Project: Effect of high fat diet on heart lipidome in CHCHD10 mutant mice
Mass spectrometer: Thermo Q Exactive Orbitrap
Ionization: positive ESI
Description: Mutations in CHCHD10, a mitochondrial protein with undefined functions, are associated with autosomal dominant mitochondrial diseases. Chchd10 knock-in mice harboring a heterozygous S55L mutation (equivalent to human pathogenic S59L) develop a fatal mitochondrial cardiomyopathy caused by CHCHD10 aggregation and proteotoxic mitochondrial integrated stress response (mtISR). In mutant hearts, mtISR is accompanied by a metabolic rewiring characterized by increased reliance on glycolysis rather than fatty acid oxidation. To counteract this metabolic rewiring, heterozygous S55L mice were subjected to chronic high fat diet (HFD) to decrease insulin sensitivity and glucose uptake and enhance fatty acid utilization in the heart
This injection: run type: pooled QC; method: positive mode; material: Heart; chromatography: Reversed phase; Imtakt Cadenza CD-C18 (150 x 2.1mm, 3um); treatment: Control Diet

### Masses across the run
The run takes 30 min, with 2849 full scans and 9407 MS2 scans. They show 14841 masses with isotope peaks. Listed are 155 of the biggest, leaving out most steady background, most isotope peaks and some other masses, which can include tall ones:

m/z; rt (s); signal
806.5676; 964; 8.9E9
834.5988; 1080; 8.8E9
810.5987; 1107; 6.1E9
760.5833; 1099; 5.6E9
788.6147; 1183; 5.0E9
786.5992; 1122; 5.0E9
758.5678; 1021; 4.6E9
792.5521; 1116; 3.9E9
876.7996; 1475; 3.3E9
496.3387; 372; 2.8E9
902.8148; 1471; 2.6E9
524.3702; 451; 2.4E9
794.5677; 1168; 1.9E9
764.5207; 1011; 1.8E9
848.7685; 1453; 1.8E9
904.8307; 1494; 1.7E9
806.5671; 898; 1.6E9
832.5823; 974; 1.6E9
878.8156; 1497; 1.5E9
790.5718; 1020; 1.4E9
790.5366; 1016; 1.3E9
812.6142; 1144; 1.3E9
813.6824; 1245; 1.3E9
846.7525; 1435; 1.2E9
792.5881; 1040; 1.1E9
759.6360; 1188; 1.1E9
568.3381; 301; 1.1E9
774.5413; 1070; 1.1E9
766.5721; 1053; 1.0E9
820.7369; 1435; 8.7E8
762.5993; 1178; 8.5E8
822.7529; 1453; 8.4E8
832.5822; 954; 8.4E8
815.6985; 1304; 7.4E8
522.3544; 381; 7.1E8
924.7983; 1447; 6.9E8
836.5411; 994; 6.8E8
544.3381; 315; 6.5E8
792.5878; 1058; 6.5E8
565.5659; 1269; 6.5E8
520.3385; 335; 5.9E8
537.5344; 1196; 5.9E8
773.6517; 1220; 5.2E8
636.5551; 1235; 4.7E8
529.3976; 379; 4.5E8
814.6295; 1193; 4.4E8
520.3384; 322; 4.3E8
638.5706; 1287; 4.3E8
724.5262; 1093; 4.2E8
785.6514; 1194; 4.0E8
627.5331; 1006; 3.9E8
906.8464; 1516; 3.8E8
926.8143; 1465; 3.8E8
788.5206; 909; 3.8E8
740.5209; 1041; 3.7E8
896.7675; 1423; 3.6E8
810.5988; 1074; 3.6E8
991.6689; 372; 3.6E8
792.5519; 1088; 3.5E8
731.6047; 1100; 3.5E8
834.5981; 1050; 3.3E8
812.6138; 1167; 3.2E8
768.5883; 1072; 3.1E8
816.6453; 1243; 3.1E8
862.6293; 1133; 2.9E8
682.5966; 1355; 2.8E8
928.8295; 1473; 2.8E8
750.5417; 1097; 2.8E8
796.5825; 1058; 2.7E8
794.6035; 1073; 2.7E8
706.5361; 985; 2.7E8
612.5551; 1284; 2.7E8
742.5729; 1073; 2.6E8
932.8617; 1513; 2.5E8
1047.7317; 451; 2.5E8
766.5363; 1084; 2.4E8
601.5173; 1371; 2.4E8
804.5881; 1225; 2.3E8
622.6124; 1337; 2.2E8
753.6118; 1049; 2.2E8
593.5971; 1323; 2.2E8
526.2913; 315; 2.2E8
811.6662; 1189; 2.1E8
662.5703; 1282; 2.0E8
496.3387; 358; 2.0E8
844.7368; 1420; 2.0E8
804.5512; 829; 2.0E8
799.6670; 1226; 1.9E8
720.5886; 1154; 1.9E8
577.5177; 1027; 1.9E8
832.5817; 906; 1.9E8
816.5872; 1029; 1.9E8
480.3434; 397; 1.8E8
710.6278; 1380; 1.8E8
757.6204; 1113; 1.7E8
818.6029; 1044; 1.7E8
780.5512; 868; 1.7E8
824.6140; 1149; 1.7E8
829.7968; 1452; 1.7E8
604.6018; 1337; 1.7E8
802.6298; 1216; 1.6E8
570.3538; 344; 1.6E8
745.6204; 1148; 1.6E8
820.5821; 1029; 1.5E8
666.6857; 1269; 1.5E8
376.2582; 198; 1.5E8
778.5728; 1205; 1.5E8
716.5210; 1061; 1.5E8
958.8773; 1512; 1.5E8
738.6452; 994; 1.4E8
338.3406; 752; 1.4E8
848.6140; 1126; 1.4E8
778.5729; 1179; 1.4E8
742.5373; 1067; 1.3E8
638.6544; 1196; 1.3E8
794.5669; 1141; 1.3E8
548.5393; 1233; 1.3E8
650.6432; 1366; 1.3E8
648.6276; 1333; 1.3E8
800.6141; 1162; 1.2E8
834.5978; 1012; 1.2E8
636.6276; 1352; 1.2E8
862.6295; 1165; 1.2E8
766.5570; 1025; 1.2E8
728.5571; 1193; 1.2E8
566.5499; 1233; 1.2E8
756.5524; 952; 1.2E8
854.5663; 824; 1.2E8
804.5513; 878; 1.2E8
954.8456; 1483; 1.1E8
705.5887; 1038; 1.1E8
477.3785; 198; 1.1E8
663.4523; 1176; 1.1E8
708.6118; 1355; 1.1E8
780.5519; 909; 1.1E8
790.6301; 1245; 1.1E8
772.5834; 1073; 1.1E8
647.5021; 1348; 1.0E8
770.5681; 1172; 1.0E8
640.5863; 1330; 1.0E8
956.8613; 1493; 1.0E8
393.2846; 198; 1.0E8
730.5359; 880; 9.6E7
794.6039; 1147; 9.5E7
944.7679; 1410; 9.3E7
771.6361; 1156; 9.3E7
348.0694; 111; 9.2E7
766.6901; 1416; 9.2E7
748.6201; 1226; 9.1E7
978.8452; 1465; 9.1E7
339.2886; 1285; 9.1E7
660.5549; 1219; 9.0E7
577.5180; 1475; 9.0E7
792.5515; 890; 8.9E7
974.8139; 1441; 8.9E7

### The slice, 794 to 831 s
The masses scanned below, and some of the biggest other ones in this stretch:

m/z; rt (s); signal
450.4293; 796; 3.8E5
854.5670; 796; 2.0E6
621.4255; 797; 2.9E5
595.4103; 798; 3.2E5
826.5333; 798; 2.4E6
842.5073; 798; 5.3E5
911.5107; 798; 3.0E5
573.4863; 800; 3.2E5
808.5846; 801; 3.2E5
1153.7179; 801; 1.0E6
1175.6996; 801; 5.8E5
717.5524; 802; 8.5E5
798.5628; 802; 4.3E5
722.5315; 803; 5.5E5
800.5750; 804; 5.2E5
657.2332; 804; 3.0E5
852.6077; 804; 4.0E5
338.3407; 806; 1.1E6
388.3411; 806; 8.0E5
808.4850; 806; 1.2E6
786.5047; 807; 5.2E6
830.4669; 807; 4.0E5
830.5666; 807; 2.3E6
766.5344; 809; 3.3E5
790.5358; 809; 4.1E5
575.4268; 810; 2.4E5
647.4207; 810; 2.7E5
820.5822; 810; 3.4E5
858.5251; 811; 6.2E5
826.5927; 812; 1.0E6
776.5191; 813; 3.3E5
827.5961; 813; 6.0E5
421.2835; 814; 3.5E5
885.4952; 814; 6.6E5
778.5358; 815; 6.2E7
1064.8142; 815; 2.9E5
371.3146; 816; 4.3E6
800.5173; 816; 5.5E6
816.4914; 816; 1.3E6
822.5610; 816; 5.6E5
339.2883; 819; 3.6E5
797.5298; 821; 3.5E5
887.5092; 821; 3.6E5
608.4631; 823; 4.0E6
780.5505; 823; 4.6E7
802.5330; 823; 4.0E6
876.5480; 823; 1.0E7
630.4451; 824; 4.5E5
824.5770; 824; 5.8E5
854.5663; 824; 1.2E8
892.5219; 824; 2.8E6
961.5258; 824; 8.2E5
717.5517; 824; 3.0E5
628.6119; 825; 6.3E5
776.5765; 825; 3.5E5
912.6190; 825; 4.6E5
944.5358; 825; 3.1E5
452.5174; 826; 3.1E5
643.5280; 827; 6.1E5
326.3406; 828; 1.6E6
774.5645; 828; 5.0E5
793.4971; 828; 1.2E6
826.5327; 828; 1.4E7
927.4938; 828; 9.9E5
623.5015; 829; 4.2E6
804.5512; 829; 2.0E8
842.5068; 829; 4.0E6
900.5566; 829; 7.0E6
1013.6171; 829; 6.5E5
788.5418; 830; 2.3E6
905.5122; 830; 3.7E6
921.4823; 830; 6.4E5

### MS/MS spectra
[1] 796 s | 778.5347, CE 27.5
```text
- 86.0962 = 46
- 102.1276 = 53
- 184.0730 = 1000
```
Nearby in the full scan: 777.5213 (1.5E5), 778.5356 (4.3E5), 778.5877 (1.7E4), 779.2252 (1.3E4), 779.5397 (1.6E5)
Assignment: C44H77NO8P+; most likely C44H76NO8P as [M+H]+. No structure assigned. Class: Glycerophospholipids.
Fragment ions:
  102.1276 C6H16N+
  86.0962 C5H12N+

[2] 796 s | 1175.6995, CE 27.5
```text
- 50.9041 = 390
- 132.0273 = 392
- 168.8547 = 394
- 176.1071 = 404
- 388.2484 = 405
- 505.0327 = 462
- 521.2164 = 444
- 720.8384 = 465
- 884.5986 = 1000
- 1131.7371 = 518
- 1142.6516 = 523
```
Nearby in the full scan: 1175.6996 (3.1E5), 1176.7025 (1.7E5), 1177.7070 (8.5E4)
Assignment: [M+Na]+ of C57H104N2O21; a weak lead is GM3 d18:1/16:0, CCCCCCCCCCCCCC=CC(O)C(COC1OC(CO)C(OC2OC(CO)C(O)C(OC3(C(=O)O)CC(O)C(NC(C)=O)C(C(O)C(O)CO)O3)C2O)C(O)C1O)NC(=O)CCCCCCCCCCCCCCC or something close to it. Another ion of the same compound would help confirm this.
Fragment ions:
  388.2484 C23H34NO4+
  176.1071 C11H14NO+
  132.0273 C2H7NNaO4+

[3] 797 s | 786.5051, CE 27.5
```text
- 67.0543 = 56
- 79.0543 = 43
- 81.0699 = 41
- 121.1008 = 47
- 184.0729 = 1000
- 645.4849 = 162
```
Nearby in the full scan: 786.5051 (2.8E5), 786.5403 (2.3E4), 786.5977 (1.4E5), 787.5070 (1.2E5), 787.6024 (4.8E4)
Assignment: Composition C45H73NO8P+; not identified further.
Fragment ions:
  121.1008 C9H13+
  81.0699 C6H9+
  79.0543 C6H7+
  67.0543 C5H7+

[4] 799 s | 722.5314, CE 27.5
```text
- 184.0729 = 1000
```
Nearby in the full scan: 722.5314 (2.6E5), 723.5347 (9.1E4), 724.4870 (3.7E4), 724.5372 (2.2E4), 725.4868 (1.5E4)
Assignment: Tentative composition C38H77NO9P+.

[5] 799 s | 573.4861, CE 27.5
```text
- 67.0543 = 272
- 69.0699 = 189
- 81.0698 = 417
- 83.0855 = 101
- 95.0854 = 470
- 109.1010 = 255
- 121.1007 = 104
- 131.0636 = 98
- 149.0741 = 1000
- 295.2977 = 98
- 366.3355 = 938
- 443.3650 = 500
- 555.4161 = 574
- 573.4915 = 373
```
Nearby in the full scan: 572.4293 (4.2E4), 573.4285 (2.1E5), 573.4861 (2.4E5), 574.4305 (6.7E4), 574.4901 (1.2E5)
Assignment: By mass alone: 121.1007 C9H13+, 109.1010 C8H13+, 95.0854 C7H11+, 83.0855 C6H11+, 81.0698 C6H9+, 69.0699 C5H9+, 67.0543 C5H7+.

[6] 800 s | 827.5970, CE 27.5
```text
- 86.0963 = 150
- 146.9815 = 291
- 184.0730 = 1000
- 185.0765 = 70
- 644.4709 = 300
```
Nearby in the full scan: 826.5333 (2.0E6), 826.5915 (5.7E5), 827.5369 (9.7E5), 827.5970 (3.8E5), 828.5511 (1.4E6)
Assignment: Probably PC 38:4;O, C46H84NO9P, as [M+H]+. The selected precursor is its M+1 isotope peak. The spectrum may be mixed.

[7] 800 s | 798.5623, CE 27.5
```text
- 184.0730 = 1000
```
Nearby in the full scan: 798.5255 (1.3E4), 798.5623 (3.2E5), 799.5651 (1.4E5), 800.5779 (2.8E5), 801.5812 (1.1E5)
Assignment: C44H81NO9P+; most likely C44H80NO9P as [M+H]+. No structure assigned.

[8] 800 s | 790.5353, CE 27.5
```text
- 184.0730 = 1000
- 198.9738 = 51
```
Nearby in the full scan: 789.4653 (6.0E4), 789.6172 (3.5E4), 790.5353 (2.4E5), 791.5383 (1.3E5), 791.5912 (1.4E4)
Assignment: Composition C45H77NO8P+; not identified further.

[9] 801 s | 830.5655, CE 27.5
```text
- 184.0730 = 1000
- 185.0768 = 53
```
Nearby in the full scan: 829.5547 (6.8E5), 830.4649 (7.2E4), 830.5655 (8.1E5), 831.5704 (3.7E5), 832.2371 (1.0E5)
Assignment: Composition C48H81NO8P+; not identified further.

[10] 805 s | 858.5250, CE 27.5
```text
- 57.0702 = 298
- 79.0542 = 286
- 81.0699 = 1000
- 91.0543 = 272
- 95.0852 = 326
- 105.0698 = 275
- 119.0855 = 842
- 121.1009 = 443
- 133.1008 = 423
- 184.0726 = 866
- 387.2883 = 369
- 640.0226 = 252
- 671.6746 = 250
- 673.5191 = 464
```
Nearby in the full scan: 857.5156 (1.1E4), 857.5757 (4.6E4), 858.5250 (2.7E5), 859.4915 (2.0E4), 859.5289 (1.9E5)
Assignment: Level 3: PS 42:9 | C48H76NO10P | [M+H]+.
Fragment ions:
  673.5191 C45H69O4+ loss of C3H8NO6P
  387.2883 C25H39O3+
  133.1008 C10H13+
  121.1009 C9H13+
  119.0855 C9H11+
  105.0698 C8H9+
  95.0852 C7H11+
  91.0543 C7H7+
  81.0699 C6H9+
  79.0542 C6H7+
  57.0702 C4H9+

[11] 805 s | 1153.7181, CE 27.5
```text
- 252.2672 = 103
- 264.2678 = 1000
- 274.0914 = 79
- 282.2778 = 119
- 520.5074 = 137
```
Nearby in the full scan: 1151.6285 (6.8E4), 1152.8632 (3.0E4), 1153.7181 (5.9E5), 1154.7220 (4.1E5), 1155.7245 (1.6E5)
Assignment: Elutes with scan 2, and the two masses fit one molecule, C57H104N2O21, as [M+Na]+ there and [M+H]+ here. [M+H]+ of C57H104N2O21; a weak lead is GM3 d18:1/16:0, CCCCCCCCCCCCCC=CC(O)C(COC1OC(CO)C(OC2OC(CO)C(O)C(OC3(C(=O)O)CC(O)C(NC(C)=O)C(C(O)C(O)CO)O3)C2O)C(O)C1O)NC(=O)CCCCCCCCCCCCCCC or something close to it. Class: Sphingolipids.
Fragment ions:
  282.2778 C18H36NO+
  274.0914 C11H16NO7+
  264.2678 C18H34N+

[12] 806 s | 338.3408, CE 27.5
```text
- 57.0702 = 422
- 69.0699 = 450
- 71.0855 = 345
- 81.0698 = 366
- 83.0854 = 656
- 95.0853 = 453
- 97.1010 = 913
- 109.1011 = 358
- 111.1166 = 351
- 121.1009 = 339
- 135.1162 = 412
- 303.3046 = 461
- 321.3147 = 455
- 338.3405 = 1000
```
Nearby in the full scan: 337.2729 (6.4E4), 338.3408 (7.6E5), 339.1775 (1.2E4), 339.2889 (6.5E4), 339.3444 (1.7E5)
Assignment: C22H44NO+; most likely C22H43NO as [M+H]+. No structure assigned.
Fragment ions:
  338.3405 C22H44NO+ (precursor)
  321.3147 C22H41O+ loss of NH3
  303.3046 C22H39+ loss of H2O + NH3
  135.1162 C10H15+
  121.1009 C9H13+
  111.1166 C8H15+
  109.1011 C8H13+
  97.1010 C7H13+
  95.0853 C7H11+
  83.0854 C6H11+
  81.0698 C6H9+
  71.0855 C5H11+
  69.0699 C5H9+
  57.0702 C4H9+

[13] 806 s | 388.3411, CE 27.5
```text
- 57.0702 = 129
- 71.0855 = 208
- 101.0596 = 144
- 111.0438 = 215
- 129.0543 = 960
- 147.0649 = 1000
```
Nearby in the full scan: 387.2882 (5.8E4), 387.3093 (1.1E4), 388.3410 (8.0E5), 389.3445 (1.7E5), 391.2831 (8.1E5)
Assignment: Composition C22H46NO4+; not identified further.
Fragment ions:
  147.0649 C6H11O4+
  129.0543 C6H9O3+
  111.0438 C6H7O2+
  101.0596 C5H9O2+
  71.0855 C5H11+
  57.0702 C4H9+

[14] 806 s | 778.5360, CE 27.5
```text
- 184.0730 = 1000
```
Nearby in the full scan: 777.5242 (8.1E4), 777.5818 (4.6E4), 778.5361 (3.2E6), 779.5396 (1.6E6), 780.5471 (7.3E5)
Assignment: C44H77NO8P+; most likely C44H76NO8P as [M+H]+. No structure assigned.

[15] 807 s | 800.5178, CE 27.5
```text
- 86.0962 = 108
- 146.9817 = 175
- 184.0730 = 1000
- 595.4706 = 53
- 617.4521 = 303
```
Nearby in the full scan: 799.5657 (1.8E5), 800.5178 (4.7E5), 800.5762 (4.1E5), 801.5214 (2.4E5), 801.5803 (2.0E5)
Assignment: Comes out with scan 1, and together they fit one molecule, C44H76NO8P, as [M+H]+ there and [M+Na]+ here. That would make the ion C44H76NNaO8P+.
Fragment ions:
  146.9817 C2H5NaO4P+
  86.0962 C5H12N+

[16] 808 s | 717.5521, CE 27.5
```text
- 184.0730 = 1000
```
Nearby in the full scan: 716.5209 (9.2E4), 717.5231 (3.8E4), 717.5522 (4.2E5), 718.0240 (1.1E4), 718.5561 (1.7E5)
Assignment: Tentative composition C39H78N2O7P+.

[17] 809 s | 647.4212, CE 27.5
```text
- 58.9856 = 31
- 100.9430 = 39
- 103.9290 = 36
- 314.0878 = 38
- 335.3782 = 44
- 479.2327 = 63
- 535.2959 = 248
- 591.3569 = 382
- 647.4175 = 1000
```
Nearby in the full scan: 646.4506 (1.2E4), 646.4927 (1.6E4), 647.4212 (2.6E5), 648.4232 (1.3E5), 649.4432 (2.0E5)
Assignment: Formula candidates: C30H63O14+ 0.24.

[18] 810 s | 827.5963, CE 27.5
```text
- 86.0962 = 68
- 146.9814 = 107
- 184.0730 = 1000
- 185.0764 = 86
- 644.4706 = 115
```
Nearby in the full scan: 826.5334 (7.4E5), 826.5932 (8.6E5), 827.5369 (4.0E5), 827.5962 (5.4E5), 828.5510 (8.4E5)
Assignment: Probably PC 38:4;O, C46H84NO9P, as [M+H]+. The selected precursor is its M+1 isotope peak.

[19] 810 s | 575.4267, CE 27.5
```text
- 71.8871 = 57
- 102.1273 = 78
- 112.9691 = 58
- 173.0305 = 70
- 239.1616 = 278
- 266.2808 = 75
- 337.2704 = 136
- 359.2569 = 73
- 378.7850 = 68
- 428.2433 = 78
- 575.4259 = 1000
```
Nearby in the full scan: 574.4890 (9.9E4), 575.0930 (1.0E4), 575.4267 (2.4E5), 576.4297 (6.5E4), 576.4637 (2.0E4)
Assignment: By mass alone: 102.1273 C6H16N+.

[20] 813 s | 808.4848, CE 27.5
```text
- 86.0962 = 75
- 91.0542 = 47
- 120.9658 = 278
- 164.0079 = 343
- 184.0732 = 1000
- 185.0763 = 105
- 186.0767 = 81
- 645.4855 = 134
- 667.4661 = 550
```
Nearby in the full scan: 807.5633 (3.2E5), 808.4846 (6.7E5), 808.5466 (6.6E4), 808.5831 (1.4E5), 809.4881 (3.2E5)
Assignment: Tentative composition C45H72NNaO8P+. Another ion of the same compound would help confirm this.
Fragment ions:
  164.0079 C2H8NNaO4P+
  91.0542 C7H7+
  86.0962 C5H12N+

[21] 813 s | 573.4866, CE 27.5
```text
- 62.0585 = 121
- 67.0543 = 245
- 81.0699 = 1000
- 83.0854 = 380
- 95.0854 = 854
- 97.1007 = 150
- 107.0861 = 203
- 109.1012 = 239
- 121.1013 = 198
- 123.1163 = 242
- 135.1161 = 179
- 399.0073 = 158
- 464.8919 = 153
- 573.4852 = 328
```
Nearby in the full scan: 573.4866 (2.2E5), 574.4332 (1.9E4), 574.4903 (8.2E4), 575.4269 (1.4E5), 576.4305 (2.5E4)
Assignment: The ion is best explained as C37H65O4+.
Fragment ions:
  573.4852 C37H65O4+ (precursor)
  135.1161 C10H15+
  123.1163 C9H15+
  121.1013 C9H13+
  109.1012 C8H13+
  107.0861 C8H11+
  97.1007 C7H13+
  95.0854 C7H11+
  83.0854 C6H11+
  81.0699 C6H9+
  67.0543 C5H7+

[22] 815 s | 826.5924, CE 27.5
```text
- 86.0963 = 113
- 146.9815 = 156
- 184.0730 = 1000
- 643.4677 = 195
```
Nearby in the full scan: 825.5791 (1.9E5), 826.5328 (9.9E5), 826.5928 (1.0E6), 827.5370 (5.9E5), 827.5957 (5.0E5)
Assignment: Probably PC 38:4;O, C46H84NO9P, as [M+H]+.
Fragment ions:
  643.4677 C36H68O7P+ loss of C10H17NO2
  86.0963 C5H12N+

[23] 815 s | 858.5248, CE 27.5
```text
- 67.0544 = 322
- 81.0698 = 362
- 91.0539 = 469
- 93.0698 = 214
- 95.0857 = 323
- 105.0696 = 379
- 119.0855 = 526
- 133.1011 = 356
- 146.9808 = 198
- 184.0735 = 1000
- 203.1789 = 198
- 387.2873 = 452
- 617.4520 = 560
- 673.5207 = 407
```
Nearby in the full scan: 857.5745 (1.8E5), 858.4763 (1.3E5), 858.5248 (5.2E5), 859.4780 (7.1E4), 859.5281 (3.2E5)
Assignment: A weak lead: PS 42:9, C48H76NO10P, [M+H]+.
Fragment ions:
  673.5207 C45H69O4+ loss of C3H8NO6P
  617.4520 C34H66O7P+
  387.2873 C25H39O3+
  203.1789 C15H23+
  133.1011 C10H13+
  119.0855 C9H11+
  105.0696 C8H9+
  95.0857 C7H11+
  93.0698 C7H9+
  91.0539 C7H7+
  81.0698 C6H9+
  67.0544 C5H7+

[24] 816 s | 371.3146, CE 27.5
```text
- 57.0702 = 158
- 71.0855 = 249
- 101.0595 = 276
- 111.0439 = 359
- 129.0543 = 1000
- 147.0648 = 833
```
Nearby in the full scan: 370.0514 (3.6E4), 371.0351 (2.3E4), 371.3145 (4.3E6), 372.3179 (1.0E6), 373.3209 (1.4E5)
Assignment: Putatively Di(2-ethylhexyl) adipate (C22H42O4, [M+H]+): CCCCC(CC)COC(=O)CCCCC(=O)OCC(CC)CCCC.
Fragment ions:
  147.0648 C6H11O4+
  129.0543 C6H9O3+
  111.0439 C6H7O2+
  101.0595 C5H9O2+
  71.0855 C5H11+
  57.0702 C4H9+ from *CCCC

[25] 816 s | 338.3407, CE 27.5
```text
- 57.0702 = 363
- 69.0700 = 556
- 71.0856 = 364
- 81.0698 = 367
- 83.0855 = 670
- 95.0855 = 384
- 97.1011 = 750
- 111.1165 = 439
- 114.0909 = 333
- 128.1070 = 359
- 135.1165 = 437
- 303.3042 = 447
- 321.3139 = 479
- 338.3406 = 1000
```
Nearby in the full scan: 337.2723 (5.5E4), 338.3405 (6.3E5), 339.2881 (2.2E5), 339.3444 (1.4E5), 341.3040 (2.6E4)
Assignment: [M+H]+ of FA 22:1 amide, C22H43NO; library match, given at the level the spectrum supports.
Fragment ions:
  338.3406 C22H44NO+ (precursor)
  321.3139 C22H41O+ loss of NH3
  303.3042 C22H39+ loss of H2O + NH3
  135.1165 C10H15+
  128.1070 C7H14NO+
  114.0909 C6H12NO+
  111.1165 C8H15+
  97.1011 C7H13+
  95.0855 C7H11+
  83.0855 C6H11+
  81.0698 C6H9+
  71.0856 C5H11+
  69.0700 C5H9+
  57.0702 C4H9+

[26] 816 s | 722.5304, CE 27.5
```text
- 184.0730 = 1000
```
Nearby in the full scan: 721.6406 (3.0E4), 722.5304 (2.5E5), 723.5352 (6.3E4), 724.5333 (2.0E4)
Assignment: A weak lead: PC 30:0;O, C38H76NO9P, [M+H]+.

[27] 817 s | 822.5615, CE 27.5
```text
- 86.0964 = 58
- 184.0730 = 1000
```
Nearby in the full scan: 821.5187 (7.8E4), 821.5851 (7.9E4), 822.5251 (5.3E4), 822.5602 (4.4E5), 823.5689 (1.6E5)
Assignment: C46H81NO9P+; most likely C46H80NO9P as [M+H]+. No structure assigned.
Fragment ions:
  86.0964 C5H12N+

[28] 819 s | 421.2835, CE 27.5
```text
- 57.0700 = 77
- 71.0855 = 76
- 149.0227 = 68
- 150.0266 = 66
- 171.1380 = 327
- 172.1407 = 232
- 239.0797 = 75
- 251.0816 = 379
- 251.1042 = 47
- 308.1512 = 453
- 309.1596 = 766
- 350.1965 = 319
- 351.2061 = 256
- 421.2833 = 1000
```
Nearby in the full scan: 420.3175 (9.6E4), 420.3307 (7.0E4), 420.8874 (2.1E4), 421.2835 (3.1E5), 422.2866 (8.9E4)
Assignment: C27H37N2O2+; most likely C27H36N2O2 as [M+H]+. No structure assigned.
Fragment ions:
  421.2833 C27H37N2O2+ (precursor)
  351.2061 C22H27N2O2+ loss of C5H10
  309.1596 C19H21N2O2+ loss of C8H16
  308.1512 C19H20N2O2+•
  251.0816 C15H11N2O2+ loss of C12H26
  171.1380 C10H19O2+
  71.0855 C5H11+
  57.0700 C4H9+
Possible structures for C27H36N2O2 [M+H]+ (probability):
  CCCCCCCCNc1ccc(NCCCCC)c2c1C(=O)c1ccccc1C2=O (in silico): 0.16
  CCCCC(CC)CNc1ccc(NCCC(C)C)c2c1C(=O)c1ccccc1C2=O: 0.12
  something else: 0.72

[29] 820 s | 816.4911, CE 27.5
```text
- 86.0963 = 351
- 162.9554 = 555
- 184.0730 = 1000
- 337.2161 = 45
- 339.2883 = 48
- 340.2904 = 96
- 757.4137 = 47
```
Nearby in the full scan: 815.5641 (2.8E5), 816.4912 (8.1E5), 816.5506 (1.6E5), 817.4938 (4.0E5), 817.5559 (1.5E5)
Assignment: This mass peaks at the same time as that of scan 1, and together they fit one molecule, C44H76NO8P, as [M+H]+ there and [M+K]+ here. So this ion is probably C44H76KNO8P+.
Fragment ions:
  339.2883 C21H39O3+
  337.2161 C23H29O2+
  162.9554 C2H5KO4P+
  86.0963 C5H12N+

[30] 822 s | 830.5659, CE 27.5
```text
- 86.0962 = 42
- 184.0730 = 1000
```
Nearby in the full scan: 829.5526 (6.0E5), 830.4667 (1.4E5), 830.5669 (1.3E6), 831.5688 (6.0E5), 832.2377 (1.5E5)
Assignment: Tentative composition C48H81NO8P+.
Fragment ions:
  86.0962 C5H12N+

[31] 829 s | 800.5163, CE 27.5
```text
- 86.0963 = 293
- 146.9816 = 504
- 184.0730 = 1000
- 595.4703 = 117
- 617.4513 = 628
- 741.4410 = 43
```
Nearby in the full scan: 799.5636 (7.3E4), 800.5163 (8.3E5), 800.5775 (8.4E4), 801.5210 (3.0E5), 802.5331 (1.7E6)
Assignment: This mass peaks at the same time as that of scan 1, and the two masses fit one molecule, C44H76NO8P, as [M+H]+ there and [M+Na]+ here. The ion is then C44H76NNaO8P+.
Fragment ions:
  146.9816 C2H5NaO4P+
  86.0963 C5H12N+

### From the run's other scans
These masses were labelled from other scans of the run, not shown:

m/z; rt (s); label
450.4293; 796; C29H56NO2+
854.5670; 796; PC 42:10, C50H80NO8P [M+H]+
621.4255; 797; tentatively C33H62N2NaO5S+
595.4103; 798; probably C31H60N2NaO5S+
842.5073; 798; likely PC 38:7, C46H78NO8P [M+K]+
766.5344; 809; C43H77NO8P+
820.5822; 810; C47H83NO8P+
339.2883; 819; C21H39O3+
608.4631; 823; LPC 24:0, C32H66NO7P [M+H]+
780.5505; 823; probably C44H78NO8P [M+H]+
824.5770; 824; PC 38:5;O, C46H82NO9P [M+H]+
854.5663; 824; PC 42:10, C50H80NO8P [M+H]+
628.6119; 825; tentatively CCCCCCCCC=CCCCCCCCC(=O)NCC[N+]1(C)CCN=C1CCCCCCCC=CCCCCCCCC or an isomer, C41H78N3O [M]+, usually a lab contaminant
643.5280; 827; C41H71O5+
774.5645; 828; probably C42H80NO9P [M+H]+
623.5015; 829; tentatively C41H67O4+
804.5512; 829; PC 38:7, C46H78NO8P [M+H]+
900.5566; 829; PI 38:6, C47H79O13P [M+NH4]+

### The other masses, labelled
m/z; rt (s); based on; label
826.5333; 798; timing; probably [M+Na]+ of the molecule that gives 842.5073 (likely PC 38:7)
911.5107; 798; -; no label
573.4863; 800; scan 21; C37H65O4+
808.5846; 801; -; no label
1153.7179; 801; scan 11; tentatively GM3 d18:1/16:0 or an isomer, C57H104N2O21 [M+H]+
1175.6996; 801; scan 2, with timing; probably [M+Na]+ of the molecule that gives 1153.7179 (tentatively GM3 d18:1/16:0 or an isomer)
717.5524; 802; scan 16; tentatively C39H78N2O7P+
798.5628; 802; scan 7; probably C44H80NO9P [M+H]+
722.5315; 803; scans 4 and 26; tentatively PC 30:0;O, C38H76NO9P [M+H]+
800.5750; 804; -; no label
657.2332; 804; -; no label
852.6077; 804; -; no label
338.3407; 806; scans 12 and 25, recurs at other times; putatively FA 22:1 amide, C22H43NO [M+H]+, usually a lab contaminant (perhaps background, or a peak's tail)
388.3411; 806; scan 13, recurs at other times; C22H46NO4+ (perhaps background, or a peak's tail)
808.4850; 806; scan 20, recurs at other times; tentatively C45H72NNaO8P+ (perhaps background, or a peak's tail)
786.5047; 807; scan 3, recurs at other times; C45H73NO8P+ (perhaps background, or a peak's tail)
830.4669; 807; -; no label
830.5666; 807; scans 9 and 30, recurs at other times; C48H81NO8P+ (perhaps background, or a peak's tail)
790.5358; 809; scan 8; C45H77NO8P+
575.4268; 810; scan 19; no label
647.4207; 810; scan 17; no label
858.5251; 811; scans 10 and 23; PS 42:9, C48H76NO10P [M+H]+
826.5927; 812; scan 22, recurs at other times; likely PC 38:4;O, C46H84NO9P [M+H]+ (perhaps background, or a peak's tail)
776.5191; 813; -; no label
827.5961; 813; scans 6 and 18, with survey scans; probably an isotope peak of 826.5927
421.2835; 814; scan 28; probably C27H36N2O2 [M+H]+
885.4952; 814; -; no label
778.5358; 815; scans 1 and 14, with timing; probably [M+H]+ of the molecule that gives 800.5173 (C44H76NO8P)
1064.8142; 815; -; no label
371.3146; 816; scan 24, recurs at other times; putatively Di(2-ethylhexyl) adipate, C22H42O4 [M+H]+, usually a lab contaminant (perhaps background, or a peak's tail)
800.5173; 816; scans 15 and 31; C44H76NNaO8P+, which with 778.5358 and 816.4914 fits [M+Na]+ of C44H76NO8P
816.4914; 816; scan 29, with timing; probably [M+K]+ of the molecule that gives 800.5173 (C44H76NO8P)
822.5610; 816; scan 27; probably C46H80NO9P [M+H]+
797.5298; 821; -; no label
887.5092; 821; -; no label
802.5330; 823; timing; probably [M+Na]+ of the molecule that gives 780.5505 (C44H78NO8P)
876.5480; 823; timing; probably [M+Na]+ of the molecule that gives 854.5663 (PC 42:10)
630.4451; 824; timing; probably [M+Na]+ of the molecule that gives 608.4631 (LPC 24:0)
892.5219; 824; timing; probably [M+K]+ of the molecule that gives 854.5663 (PC 42:10)
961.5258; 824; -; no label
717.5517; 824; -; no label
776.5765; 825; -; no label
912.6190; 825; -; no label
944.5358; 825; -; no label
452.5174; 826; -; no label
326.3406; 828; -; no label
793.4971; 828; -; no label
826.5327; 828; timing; probably [M+Na]+ of the molecule that gives 804.5512 (PC 38:7)
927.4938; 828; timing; probably [M+2Na-H]+ of the molecule that gives 900.5566 (PI 38:6)
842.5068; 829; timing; probably [M+K]+ of the molecule that gives 804.5512 (PC 38:7)
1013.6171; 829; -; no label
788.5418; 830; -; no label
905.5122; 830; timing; probably [M+Na]+ of the molecule that gives 900.5566 (PI 38:6)
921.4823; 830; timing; probably [M+K]+ of the molecule that gives 900.5566 (PI 38:6)

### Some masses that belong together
- At 798 s, 2 masses probably come from one molecule, likely PC 38:7 (C46H78NO8P): 842.5073 [M+K]+ and 826.5333 [M+Na]+.
- At 801 s, 2 masses probably come from one molecule, tentatively GM3 d18:1/16:0 or an isomer (C57H104N2O21): 1153.7179 [M+H]+ and 1175.6996 [M+Na]+.
- At 816 s, 3 masses probably come from one molecule, C44H76NO8P: 800.5173 [M+Na]+, 778.5358 [M+H]+ and 816.4914 [M+K]+.
- At 823 s, 2 masses probably come from one molecule, LPC 24:0 (C32H66NO7P): 608.4631 [M+H]+ and 630.4451 [M+Na]+.
- At 823 s, 2 masses probably come from one molecule, C44H78NO8P: 780.5505 [M+H]+ and 802.5330 [M+Na]+.
- At 824 s, 3 masses probably come from one molecule, PC 42:10 (C50H80NO8P): 854.5663 [M+H]+, 876.5480 [M+Na]+ and 892.5219 [M+K]+.
- At 829 s, 3 masses probably come from one molecule, PC 38:7 (C46H78NO8P): 804.5512 [M+H]+, 826.5327 [M+Na]+ and 842.5068 [M+K]+.
- At 829 s, 4 masses probably come from one molecule, PI 38:6 (C47H79O13P): 900.5566 [M+NH4]+, 905.5122 [M+Na]+, 921.4823 [M+K]+ and 927.4938 [M+2Na-H]+.